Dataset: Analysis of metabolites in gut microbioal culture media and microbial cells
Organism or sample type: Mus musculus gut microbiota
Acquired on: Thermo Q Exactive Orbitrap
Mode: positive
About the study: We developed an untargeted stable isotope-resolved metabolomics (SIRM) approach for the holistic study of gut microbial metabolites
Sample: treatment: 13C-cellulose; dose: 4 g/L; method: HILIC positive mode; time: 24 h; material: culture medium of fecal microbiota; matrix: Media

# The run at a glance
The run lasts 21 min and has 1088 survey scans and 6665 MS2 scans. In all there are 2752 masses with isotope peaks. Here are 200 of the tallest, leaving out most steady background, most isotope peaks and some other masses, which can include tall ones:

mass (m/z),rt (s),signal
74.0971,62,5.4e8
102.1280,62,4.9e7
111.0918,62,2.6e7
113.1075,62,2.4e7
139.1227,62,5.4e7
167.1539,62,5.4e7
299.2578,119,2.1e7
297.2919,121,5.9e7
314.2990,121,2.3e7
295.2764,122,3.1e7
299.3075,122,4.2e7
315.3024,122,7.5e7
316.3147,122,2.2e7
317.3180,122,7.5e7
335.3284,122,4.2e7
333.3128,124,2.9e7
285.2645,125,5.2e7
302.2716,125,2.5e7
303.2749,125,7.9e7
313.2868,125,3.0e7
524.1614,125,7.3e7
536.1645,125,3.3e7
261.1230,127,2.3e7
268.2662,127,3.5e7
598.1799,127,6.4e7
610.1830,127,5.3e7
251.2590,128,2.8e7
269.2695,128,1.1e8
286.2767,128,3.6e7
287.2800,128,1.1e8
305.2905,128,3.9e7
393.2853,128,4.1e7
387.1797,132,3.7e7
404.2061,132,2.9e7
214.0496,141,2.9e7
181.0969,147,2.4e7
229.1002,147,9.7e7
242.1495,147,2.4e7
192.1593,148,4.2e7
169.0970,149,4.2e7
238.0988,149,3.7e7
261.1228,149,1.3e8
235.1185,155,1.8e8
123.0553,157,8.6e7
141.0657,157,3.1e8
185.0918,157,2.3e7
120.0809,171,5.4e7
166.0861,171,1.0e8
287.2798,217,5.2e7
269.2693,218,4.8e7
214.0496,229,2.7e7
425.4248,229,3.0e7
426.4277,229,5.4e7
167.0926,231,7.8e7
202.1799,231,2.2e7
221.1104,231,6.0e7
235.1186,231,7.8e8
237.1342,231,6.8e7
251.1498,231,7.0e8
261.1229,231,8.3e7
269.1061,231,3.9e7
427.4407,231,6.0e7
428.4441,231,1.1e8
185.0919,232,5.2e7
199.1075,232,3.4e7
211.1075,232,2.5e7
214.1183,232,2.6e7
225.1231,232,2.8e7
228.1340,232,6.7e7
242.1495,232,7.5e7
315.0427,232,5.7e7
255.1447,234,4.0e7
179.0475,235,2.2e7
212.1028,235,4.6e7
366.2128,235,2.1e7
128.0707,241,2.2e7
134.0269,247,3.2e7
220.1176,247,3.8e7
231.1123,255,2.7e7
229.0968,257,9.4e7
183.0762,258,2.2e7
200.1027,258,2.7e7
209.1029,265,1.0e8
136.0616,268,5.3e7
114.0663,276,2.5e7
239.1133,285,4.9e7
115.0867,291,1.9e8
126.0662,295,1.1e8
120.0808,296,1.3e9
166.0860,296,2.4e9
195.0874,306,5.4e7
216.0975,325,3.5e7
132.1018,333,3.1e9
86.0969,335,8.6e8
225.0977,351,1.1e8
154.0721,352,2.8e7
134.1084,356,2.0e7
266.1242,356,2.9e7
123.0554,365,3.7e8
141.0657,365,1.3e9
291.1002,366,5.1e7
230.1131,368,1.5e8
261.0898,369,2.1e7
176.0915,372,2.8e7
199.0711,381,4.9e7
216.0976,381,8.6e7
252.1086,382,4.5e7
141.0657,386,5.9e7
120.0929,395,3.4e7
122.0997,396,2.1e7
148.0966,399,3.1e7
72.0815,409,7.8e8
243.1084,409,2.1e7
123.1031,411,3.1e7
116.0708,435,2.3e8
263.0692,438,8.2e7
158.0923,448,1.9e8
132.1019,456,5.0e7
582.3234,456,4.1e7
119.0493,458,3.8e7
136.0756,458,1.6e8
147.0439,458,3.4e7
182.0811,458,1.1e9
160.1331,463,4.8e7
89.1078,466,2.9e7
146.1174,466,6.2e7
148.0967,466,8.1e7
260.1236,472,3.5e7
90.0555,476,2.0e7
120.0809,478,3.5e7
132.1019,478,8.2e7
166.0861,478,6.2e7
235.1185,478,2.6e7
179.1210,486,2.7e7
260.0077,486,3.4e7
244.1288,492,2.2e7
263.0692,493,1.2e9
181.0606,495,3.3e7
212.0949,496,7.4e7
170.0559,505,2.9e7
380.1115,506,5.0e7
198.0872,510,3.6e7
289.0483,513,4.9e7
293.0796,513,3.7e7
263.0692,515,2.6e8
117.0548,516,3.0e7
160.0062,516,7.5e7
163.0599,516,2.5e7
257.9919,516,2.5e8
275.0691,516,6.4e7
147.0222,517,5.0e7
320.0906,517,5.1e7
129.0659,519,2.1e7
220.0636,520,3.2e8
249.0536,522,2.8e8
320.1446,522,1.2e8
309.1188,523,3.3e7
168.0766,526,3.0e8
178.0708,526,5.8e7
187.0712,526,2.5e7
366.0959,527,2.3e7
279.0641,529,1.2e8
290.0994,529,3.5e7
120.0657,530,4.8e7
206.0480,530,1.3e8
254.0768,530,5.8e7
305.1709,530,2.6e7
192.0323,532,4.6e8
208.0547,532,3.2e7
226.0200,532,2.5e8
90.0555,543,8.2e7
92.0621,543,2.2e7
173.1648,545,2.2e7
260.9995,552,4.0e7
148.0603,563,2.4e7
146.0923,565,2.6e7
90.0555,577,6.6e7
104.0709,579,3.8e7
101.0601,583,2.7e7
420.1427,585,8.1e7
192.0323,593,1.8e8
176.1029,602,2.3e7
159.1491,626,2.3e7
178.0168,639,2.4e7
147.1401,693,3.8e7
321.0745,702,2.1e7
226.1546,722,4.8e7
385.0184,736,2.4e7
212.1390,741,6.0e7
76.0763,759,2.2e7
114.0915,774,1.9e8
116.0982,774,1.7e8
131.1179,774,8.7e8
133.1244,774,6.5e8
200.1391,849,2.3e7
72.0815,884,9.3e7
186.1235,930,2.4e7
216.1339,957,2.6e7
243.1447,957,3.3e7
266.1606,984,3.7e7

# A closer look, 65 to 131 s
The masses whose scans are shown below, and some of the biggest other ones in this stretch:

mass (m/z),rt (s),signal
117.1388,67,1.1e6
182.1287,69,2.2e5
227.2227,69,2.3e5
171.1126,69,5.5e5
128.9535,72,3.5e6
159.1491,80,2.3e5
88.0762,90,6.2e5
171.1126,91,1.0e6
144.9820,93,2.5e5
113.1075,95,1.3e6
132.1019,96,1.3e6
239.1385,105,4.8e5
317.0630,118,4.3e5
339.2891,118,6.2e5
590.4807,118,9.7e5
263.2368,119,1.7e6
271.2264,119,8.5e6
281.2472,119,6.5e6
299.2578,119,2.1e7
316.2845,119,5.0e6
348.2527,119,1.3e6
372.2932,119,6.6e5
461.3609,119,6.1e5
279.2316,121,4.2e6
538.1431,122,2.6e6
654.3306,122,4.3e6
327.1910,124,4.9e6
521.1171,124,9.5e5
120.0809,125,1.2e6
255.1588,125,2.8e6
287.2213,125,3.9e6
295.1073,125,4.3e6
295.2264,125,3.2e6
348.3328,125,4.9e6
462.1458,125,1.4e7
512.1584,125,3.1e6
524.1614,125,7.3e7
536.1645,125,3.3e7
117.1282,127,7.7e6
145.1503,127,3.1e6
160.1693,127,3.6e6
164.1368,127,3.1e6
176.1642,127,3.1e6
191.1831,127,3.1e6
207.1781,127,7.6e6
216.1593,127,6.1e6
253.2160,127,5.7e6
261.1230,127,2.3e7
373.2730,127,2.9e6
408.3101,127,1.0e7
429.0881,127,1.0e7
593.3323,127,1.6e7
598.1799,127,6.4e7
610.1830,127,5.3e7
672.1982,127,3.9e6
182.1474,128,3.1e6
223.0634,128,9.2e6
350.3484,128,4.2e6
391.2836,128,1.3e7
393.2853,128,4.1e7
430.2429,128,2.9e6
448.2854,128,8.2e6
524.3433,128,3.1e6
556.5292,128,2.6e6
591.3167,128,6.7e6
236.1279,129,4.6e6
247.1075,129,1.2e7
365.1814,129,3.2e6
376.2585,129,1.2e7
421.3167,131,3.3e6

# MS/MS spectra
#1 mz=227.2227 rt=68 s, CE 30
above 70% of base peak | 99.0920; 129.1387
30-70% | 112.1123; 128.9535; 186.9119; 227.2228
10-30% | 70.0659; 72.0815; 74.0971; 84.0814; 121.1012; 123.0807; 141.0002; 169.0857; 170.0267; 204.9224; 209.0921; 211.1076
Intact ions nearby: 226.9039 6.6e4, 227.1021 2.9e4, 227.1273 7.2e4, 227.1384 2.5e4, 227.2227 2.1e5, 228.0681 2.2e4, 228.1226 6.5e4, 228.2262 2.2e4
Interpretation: Composition C12H27N4+; not identified further. Another ion of the same compound would help confirm this.
Peak assignments:
m/z 227.2228 precursor
m/z 129.1387 C7H17N2+ loss of C5H10N2
m/z 121.1012 C9H13+
m/z 112.1123 C7H14N+
m/z 99.0920 C5H11N2+
m/z 84.0814 C5H10N+
m/z 74.0971 C4H12N+
m/z 72.0815 C4H10N+
m/z 70.0659 C4H8N+

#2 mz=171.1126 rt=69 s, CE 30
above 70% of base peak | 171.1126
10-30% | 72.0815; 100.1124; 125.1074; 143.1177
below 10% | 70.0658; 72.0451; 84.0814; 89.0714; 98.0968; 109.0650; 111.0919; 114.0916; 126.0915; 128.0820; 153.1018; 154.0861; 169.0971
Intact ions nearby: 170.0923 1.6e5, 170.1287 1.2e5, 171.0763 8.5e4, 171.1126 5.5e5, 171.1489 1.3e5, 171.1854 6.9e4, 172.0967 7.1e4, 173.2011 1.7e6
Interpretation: Composition C8H15N2O2+; not identified further.
Peak assignments:
m/z 171.1126 precursor
m/z 154.0861 C8H12NO2+ loss of NH3
m/z 153.1018 C8H13N2O+ loss of H2O
m/z 143.1177 C7H15N2O+ loss of CO
m/z 126.0915 C7H12NO+ loss of CH3NO
m/z 125.1074 C7H13N2+ loss of CH2O2
m/z 114.0916 C6H12NO+ loss of C2H3NO
m/z 111.0919 C6H11N2+ loss of C2H4O2
m/z 109.0650 C7H9O+ loss of CH6N2O
m/z 100.1124 C6H14N+ loss of C2HNO2
m/z 98.0968 C6H12N+ loss of C2H3NO2
m/z 89.0714 C3H9N2O+ loss of C5H6O
m/z 84.0814 C5H10N+ loss of C3H5NO2
m/z 72.0815 C4H10N+ loss of C4H5NO2
m/z 72.0451 C3H6NO+ loss of C5H9NO
m/z 70.0658 C4H8N+

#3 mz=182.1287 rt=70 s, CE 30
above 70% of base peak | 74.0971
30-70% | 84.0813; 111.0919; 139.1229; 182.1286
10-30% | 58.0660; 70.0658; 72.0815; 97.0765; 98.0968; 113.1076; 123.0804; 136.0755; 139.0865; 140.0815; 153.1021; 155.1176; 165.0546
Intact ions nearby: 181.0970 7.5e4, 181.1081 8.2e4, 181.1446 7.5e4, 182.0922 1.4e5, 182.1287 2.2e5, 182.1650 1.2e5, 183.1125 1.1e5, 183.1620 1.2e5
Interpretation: [M+H]+ of C9H15N3O; best candidate, uncertain: Azepexole, CCN1CCc2nc(N)oc2CC1. The spectrum may be mixed.
Possible structures for C9H15N3O [M+H]+ (probability):
Azepexole, CCN1CCc2nc(N)oc2CC1: 0.61
none of these: 0.39
Peak assignments:
m/z 182.1286 precursor
m/z 155.1176 C8H15N2O+ loss of HCN
m/z 153.1021 C8H13N2O+ loss of CH3N
m/z 140.0815 C6H10N3O+ loss of C3H6
m/z 139.1229 C8H15N2+ loss of HNCO
m/z 139.0865 C7H11N2O+ loss of C2H5N
m/z 136.0755 C8H10NO+ loss of CH6N2
m/z 123.0804 C8H11O+ loss of CH5N3
m/z 113.1076 C6H13N2+ loss of C3H3NO
m/z 111.0919 C6H11N2+ loss of C3H5NO
m/z 98.0968 C6H12N+ loss of C3H4N2O
m/z 97.0765 C5H9N2+ loss of C4H7NO
m/z 84.0813 C5H10N+ loss of C4H6N2O
m/z 74.0971 C4H12N+
m/z 72.0815 C4H10N+
m/z 70.0658 C4H8N+
m/z 58.0660 C3H8N+

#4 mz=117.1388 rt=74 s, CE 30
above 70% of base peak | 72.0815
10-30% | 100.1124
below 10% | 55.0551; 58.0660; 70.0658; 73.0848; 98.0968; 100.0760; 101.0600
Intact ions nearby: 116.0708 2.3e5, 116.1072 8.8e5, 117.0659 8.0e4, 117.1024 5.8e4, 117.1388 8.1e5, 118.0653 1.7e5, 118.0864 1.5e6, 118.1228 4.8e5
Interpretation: Composition C6H17N2+; not identified further. Likely class: Organonitrogen compounds.
Peak assignments:
m/z 100.1124 C6H14N+ loss of NH3
m/z 72.0815 C4H10N+ loss of C2H7N
m/z 58.0660 C3H8N+ loss of C3H9N
m/z 55.0551 C4H7+

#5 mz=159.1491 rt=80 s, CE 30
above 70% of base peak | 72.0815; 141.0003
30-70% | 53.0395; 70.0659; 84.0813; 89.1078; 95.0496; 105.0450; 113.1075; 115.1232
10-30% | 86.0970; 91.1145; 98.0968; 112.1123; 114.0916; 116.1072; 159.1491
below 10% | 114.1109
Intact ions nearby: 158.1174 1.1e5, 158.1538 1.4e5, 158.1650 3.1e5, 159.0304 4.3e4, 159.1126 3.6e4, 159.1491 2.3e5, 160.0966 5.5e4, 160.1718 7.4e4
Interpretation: C8H19N2O+; most likely C8H18N2O as [M+H]+. No structure assigned.
Peak assignments:
m/z 159.1491 precursor
m/z 116.1072 C6H14NO+ loss of C2H5N
m/z 115.1232 C6H15N2+ loss of C2H4O
m/z 114.0916 C6H12NO+ loss of C2H7N
m/z 113.1075 C6H13N2+ loss of C2H6O
m/z 112.1123 C7H14N+ loss of CH5NO
m/z 98.0968 C6H12N+ loss of C2H7NO
m/z 89.1078 C4H13N2+ loss of C4H6O
m/z 86.0970 C5H12N+ loss of C3H7NO
m/z 84.0813 C5H10N+ loss of C3H9NO
m/z 72.0815 C4H10N+ loss of C4H9NO
m/z 70.0659 C4H8N+ loss of C4H11NO
m/z 53.0395 C4H5+

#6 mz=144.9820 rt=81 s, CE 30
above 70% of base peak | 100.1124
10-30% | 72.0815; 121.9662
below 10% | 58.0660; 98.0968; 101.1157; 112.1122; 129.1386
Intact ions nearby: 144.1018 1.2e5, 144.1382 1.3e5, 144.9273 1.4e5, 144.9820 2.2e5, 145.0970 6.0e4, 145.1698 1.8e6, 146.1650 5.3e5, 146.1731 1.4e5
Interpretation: No confident formula. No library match. The spectrum may be mixed.

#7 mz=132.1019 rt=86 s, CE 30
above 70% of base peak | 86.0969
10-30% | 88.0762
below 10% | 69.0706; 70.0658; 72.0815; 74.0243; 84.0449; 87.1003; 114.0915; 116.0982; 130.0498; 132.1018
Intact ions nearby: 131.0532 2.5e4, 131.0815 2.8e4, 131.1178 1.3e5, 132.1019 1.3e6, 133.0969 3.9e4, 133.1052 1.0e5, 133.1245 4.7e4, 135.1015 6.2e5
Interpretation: C6H14NO2+; most likely C6H13NO2 as [M+H]+. No structure assigned. Likely class: Carboxylic acids and derivatives.
Possible structures for C6H13NO2 [M+H]+ (probability):
Leucine, CC(C)CC(N)C(=O)O: 0.41
Isoleucine, CCC(C)C(N)C(=O)O: 0.05
none of these: 0.54
Peak assignments:
m/z 132.1018 precursor
m/z 114.0915 C6H12NO+ loss of H2O
m/z 88.0762 C4H10NO+ loss of C2H4O
m/z 86.0969 C5H12N+ loss of CH2O2
m/z 84.0449 C4H6NO+
m/z 72.0815 C4H10N+ loss of C2H4O2

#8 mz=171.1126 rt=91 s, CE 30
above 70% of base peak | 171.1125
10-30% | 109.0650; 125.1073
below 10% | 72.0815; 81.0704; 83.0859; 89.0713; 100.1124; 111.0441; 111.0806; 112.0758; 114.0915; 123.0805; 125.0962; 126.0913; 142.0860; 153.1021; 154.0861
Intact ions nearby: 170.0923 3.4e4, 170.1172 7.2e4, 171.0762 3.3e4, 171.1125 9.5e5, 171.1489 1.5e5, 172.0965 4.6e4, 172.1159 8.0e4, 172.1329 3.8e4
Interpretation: Composition C8H15N2O2+; not identified further.
Peak assignments:
m/z 171.1125 precursor
m/z 154.0861 C8H12NO2+ loss of NH3
m/z 153.1021 C8H13N2O+ loss of H2O
m/z 142.0860 C7H12NO2+ loss of CH3N
m/z 126.0913 C7H12NO+ loss of CH3NO
m/z 125.1073 C7H13N2+ loss of CH2O2
m/z 114.0915 C6H12NO+ loss of C2H3NO
m/z 112.0758 C6H10NO+ loss of C2H5NO
m/z 111.0806 C7H11O+ loss of CH4N2O
m/z 111.0441 C6H7O2+ loss of C2H8N2
m/z 109.0650 C7H9O+ loss of CH6N2O
m/z 100.1124 C6H14N+ loss of C2HNO2
m/z 89.0713 C3H9N2O+ loss of C5H6O
m/z 83.0859 C6H11+ loss of C2H4N2O2
m/z 81.0704 C6H9+ loss of C2H6N2O2
m/z 72.0815 C4H10N+ loss of C4H5NO2

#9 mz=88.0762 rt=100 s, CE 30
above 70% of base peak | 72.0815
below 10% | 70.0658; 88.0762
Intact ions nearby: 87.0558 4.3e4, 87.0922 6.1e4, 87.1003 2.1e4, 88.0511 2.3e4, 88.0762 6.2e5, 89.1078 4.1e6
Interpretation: Composition C4H10NO+; not identified further.

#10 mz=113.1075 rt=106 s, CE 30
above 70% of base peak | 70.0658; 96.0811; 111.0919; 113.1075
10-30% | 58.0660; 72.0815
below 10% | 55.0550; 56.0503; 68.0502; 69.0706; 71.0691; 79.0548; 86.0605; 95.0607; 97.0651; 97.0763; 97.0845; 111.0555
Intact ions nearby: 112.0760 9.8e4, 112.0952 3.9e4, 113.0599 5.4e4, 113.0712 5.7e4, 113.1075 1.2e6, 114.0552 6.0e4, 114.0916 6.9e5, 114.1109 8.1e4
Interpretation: C6H13N2+; most likely C6H12N2 as [M+H]+. No structure assigned.
Peak assignments:
m/z 113.1075 precursor
m/z 96.0811 C6H10N+ loss of NH3
m/z 72.0815 C4H10N+ loss of C2H3N
m/z 70.0658 C4H8N+ loss of C2H5N
m/z 69.0706 C5H9+ loss of CH4N2
m/z 68.0502 C4H6N+ loss of C2H7N
m/z 58.0660 C3H8N+ loss of C3H5N
m/z 56.0503 C3H6N+ loss of C3H7N
m/z 55.0550 C4H7+ loss of C2H6N2

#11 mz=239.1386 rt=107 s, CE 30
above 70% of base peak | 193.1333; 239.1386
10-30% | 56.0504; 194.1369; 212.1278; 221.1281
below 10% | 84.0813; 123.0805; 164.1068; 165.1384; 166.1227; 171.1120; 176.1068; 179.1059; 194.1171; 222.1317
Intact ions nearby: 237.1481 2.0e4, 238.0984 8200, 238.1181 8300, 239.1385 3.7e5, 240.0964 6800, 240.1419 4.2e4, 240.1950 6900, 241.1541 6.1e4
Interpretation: Composition C12H19N2O3+; not identified further.
Peak assignments:
m/z 239.1386 precursor
m/z 221.1281 C12H17N2O2+ loss of H2O
m/z 212.1278 C11H18NO3+ loss of HCN
m/z 194.1171 C11H16NO2+ loss of CH3NO
m/z 193.1333 C11H17N2O+ loss of CH2O2
m/z 176.1068 C11H14NO+ loss of CH5NO2
m/z 165.1384 C10H17N2+ loss of C2H2O3
m/z 164.1068 C10H14NO+ loss of C2H5NO2
m/z 84.0813 C5H10N+
m/z 56.0504 C3H6N+

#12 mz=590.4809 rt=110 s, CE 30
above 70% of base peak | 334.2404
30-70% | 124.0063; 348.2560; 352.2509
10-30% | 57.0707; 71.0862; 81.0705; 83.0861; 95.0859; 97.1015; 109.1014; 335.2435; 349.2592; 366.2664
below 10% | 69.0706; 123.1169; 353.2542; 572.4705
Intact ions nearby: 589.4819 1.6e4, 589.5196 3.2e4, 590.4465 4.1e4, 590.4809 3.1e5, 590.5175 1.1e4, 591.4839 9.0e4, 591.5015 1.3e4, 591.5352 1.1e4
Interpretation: C33H68NO5S+; most likely C33H67NO5S as [M+H]+. No structure assigned. Likely class: Fatty Acyls.
Possible structures for C33H67NO5S [M+H]+ (probability):
2-(hexadecanoylamino)-3-hydroxyheptadecane-1-sulfonic acid, CCCCCCCCCCCCCCCC(=O)NC(CS(=O)(=O)O)C(O)CCCCCCCCCCCCCC: 0.13
CC(C)CCCCCCCCCCCCC(=O)NC(CS(=O)(=O)O)C(O)CCCCCCCCCCCC(C)C (in silico): 0.03
none of these: 0.84
Peak assignments:
m/z 572.4705 C33H66NO4S+ loss of H2O
m/z 366.2664 C18H40NO4S+
m/z 352.2509 C17H38NO4S+
m/z 348.2560 C18H38NO3S+
m/z 334.2404 C17H36NO3S+
m/z 124.0063 C2H6NO3S+
m/z 123.1169 C9H15+
m/z 109.1014 C8H13+
m/z 97.1015 C7H13+
m/z 95.0859 C7H11+
m/z 83.0861 C6H11+
m/z 81.0705 C6H9+
m/z 71.0862 C5H11+
m/z 69.0706 C5H9+
m/z 57.0707 C4H9+

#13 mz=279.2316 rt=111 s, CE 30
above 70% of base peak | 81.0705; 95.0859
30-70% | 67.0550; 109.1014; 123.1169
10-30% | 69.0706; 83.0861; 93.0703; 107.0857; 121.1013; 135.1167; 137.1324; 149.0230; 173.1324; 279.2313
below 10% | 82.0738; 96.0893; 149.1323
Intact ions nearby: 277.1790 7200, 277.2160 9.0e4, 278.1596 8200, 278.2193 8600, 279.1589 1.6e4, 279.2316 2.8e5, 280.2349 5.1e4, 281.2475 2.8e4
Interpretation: Composition C18H31O2+; not identified further. Likely class: Fatty Acyls.
Peak assignments:
m/z 279.2313 precursor
m/z 149.1323 C11H17+
m/z 137.1324 C10H17+
m/z 135.1167 C10H15+
m/z 123.1169 C9H15+
m/z 121.1013 C9H13+
m/z 109.1014 C8H13+
m/z 107.0857 C8H11+
m/z 95.0859 C7H11+
m/z 93.0703 C7H9+
m/z 83.0861 C6H11+
m/z 81.0705 C6H9+
m/z 69.0706 C5H9+
m/z 67.0550 C5H7+

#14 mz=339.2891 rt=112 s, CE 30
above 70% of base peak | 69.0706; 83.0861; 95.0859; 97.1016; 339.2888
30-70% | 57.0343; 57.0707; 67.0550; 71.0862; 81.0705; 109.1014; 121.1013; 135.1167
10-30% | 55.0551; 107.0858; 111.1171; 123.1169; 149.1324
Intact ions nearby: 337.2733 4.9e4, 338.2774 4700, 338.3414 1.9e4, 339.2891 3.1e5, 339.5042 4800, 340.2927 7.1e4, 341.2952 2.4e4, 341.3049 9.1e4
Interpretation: C21H39O3+; most likely C21H40O4 as [M+H-H2O]+. No structure assigned. Likely class: Glycerolipids.
Peak assignments:
m/z 339.2888 precursor
m/z 149.1324 C11H17+
m/z 135.1167 C10H15+
m/z 123.1169 C9H15+
m/z 121.1013 C9H13+
m/z 111.1171 C8H15+
m/z 109.1014 C8H13+
m/z 107.0858 C8H11+
m/z 97.1016 C7H13+
m/z 95.0859 C7H11+
m/z 83.0861 C6H11+
m/z 81.0705 C6H9+
m/z 71.0862 C5H11+
m/z 69.0706 C5H9+
m/z 67.0550 C5H7+
m/z 57.0707 C4H9+
m/z 57.0343 C3H5O+
m/z 55.0551 C4H7+

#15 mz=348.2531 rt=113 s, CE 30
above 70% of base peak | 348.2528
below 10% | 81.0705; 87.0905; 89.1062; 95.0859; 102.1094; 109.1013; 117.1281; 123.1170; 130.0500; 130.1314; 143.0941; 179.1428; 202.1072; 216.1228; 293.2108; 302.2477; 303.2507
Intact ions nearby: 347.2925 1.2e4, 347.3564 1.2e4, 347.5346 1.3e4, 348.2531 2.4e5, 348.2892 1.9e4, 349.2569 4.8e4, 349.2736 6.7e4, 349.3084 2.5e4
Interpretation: Composition C21H34NO3+; not identified further.
Peak assignments:
m/z 348.2528 precursor
m/z 302.2477 C20H32NO+ loss of CH2O2
m/z 293.2108 C18H29O3+ loss of C3H5N
m/z 179.1428 C12H19O+
m/z 130.0500 C5H8NO3+
m/z 123.1170 C9H15+
m/z 117.1281 C7H17O+
m/z 109.1013 C8H13+
m/z 95.0859 C7H11+
m/z 81.0705 C6H9+

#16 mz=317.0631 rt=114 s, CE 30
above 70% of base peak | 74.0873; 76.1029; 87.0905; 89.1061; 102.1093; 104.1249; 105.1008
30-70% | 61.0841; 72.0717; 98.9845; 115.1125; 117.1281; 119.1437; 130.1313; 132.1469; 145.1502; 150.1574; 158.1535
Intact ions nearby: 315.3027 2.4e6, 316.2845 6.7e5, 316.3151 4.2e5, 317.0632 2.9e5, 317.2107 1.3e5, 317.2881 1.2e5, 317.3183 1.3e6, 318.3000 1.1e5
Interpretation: Small ions: 115.1125 C7H15O+. No confident formula. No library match. The spectrum may be mixed.

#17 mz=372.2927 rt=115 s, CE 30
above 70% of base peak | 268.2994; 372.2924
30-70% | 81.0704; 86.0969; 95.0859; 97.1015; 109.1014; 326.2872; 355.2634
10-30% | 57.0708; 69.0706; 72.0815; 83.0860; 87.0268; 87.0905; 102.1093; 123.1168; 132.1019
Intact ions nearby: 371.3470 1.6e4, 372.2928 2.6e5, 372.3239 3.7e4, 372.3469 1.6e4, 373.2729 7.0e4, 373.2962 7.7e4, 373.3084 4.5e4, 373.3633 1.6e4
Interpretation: C21H42NO2S+; most likely C21H41NO2S as [M+H]+. No structure assigned. Likely class: Carboxylic acids and derivatives. This scan alone may not settle the call.
Possible structures for C21H41NO2S [M+H]+ (probability):
CCCCCCCCCCCCCCCCCC1NC(C(=O)O)CS1 (in silico): 0.16
none of these: 0.84
Peak assignments:
m/z 372.2924 precursor
m/z 326.2872 C20H40NS+ loss of CH2O2
m/z 268.2994 C18H38N+
m/z 132.1019 C6H14NO2+
m/z 123.1168 C9H15+
m/z 109.1014 C8H13+
m/z 97.1015 C7H13+
m/z 95.0859 C7H11+
m/z 87.0268 C4H7S+
m/z 86.0969 C5H12N+
m/z 83.0860 C6H11+
m/z 81.0704 C6H9+
m/z 72.0815 C4H10N+
m/z 69.0706 C5H9+
m/z 57.0708 C4H9+

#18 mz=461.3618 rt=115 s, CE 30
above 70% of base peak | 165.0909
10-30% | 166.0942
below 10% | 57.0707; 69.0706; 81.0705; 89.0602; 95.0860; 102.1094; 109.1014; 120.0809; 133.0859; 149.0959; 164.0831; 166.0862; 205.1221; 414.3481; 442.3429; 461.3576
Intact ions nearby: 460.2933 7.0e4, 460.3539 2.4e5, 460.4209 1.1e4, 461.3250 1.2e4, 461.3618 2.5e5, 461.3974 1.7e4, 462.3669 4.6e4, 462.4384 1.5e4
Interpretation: Best ion formula, uncertain: C29H49O4+. Likely class: Prenol lipids.
Peak assignments:
m/z 461.3576 precursor
m/z 205.1221 C13H17O2+
m/z 165.0909 C10H13O2+
m/z 149.0959 C10H13O+

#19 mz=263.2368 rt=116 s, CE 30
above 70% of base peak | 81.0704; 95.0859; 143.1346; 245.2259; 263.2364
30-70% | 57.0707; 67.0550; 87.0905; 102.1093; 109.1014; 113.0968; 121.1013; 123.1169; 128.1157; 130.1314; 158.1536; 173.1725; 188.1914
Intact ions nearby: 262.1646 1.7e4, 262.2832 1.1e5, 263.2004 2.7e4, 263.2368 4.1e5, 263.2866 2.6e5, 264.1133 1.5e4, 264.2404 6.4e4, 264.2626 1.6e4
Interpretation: Composition C18H31O+; not identified further.
Peak assignments:
m/z 263.2364 precursor
m/z 245.2259 C18H29+ loss of H2O
m/z 123.1169 C9H15+
m/z 121.1013 C9H13+
m/z 113.0968 C7H13O+
m/z 109.1014 C8H13+
m/z 95.0859 C7H11+
m/z 81.0704 C6H9+
m/z 67.0550 C5H7+
m/z 57.0707 C4H9+

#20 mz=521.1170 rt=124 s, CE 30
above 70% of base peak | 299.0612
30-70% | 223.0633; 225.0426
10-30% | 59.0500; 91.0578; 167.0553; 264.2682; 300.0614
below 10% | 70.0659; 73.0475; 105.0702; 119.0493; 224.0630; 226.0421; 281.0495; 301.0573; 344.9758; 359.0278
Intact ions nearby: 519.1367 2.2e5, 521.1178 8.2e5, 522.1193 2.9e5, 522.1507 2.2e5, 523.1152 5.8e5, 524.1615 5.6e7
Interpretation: Likely siloxane background ion.

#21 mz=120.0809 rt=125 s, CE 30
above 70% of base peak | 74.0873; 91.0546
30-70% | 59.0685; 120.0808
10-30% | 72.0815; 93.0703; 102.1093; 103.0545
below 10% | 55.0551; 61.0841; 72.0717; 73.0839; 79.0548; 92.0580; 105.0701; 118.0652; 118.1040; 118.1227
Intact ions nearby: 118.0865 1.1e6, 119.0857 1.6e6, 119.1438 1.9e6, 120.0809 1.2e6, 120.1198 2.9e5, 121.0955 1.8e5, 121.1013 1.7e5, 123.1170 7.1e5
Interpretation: Best ion formula, uncertain: C8H10N+.

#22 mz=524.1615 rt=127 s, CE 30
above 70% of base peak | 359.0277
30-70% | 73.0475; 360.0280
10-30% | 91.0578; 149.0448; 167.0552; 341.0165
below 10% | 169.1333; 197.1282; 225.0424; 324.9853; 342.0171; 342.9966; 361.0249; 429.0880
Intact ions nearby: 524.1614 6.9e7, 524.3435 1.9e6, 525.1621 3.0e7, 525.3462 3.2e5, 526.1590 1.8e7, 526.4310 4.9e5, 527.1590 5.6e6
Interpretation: Likely siloxane background ion.

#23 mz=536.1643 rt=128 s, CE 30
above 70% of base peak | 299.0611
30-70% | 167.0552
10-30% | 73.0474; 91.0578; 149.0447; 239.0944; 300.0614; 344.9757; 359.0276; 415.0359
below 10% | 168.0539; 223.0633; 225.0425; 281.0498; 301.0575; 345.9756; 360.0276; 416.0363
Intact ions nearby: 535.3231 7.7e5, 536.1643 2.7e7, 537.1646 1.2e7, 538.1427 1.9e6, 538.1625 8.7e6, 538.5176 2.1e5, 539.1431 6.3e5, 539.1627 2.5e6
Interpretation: Likely siloxane background ion.

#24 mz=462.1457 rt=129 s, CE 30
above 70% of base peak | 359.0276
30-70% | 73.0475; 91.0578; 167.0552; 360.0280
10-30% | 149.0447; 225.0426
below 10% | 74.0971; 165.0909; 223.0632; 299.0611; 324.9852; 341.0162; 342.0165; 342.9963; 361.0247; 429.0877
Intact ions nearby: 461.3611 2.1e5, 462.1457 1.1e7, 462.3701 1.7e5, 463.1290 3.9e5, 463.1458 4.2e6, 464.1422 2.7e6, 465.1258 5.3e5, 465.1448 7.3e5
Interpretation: Likely siloxane background ion.

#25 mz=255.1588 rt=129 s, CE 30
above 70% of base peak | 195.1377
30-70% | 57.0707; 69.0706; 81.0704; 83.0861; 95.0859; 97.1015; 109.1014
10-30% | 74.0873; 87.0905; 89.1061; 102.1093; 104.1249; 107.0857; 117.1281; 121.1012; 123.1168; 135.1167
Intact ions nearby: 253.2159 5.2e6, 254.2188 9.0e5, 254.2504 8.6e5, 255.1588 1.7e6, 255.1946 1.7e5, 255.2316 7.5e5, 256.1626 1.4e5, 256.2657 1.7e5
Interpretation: Losses from the precursor: C2H4O2 to 195.1377, C5H8O4 to 123.1168, C6H10O4 to 109.1014. Small ions: 135.1167 C10H15+, 123.1168 C9H15+, 121.1012 C9H13+, 117.1281 C7H17O+, 109.1014 C8H13+, 107.0857 C8H11+, 97.1015 C7H13+, 95.0859 C7H11+, 83.0861 C6H11+, 81.0704 C6H9+, 69.0706 C5H9+. No confident formula. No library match.

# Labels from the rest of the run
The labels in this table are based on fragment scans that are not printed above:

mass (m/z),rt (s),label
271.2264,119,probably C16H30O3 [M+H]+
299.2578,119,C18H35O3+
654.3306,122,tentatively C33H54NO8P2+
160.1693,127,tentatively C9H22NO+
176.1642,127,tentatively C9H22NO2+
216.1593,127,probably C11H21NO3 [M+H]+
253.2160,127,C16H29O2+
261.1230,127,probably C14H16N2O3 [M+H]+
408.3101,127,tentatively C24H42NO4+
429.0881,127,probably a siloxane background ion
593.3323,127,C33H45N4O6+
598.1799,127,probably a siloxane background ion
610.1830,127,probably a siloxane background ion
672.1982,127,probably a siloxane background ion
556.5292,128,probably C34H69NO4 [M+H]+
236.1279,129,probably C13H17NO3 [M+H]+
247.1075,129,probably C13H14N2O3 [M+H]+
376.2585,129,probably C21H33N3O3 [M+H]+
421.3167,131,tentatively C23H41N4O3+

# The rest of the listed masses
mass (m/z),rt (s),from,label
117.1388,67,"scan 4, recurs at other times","C6H17N2+ (perhaps background, or a peak's tail)"
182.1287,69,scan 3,"tentatively Azepexole, C9H15N3O [M+H]+ (the spectrum may be mixed)"
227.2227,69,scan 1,probably C12H27N4+
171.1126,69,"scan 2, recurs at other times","C8H15N2O2+ (perhaps background, or a peak's tail)"
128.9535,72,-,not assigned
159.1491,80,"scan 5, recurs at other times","probably C8H18N2O [M+H]+ (perhaps background, or a peak's tail)"
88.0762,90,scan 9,probably C4H10NO+
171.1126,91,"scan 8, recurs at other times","C8H15N2O2+ (perhaps background, or a peak's tail)"
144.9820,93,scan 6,not assigned
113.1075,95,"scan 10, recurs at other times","probably C6H12N2 [M+H]+ (perhaps background, or a peak's tail)"
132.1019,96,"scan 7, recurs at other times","probably C6H13NO2 [M+H]+ (perhaps background, or a peak's tail)"
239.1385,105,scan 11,C12H19N2O3+
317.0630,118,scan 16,not assigned
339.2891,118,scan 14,probably C21H40O4 [M+H-H2O]+
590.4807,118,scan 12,probably C33H67NO5S [M+H]+
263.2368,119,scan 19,C18H31O+
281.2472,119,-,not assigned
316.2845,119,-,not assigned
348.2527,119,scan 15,C21H34NO3+
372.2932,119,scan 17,probably C21H41NO2S [M+H]+
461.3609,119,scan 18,tentatively C29H49O4+
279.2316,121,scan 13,C18H31O2+
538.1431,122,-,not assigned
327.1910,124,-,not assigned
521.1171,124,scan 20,probably a siloxane background ion
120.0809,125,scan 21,tentatively C8H10N+
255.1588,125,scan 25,not assigned
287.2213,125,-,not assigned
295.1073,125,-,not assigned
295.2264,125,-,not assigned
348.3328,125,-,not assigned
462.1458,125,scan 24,probably a siloxane background ion
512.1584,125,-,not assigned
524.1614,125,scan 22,probably a siloxane background ion
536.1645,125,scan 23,probably a siloxane background ion
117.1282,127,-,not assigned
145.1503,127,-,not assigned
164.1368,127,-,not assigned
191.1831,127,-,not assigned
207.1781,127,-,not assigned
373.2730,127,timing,probably [M+H-H2O]+ of the molecule that gives 408.3101 (tentatively C24H38O4)
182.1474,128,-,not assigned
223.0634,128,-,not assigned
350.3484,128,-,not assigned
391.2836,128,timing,probably [M+H]+ of the molecule that gives 408.3101 (tentatively C24H38O4)
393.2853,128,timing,probably [M+NH4]+ of the molecule that gives 376.2585 (C21H33N3O3)
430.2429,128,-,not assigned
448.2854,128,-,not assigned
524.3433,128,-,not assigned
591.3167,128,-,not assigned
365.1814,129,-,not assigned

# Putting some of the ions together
- At 127 s, 3 masses probably come from one molecule, C24H38O4: 408.3101 [M+NH4]+, 391.2836 [M+H]+ and 373.2730 [M+H-H2O]+.
- At 129 s, 2 masses probably come from one molecule, C21H33N3O3: 376.2585 [M+H]+ and 393.2853 [M+NH4]+.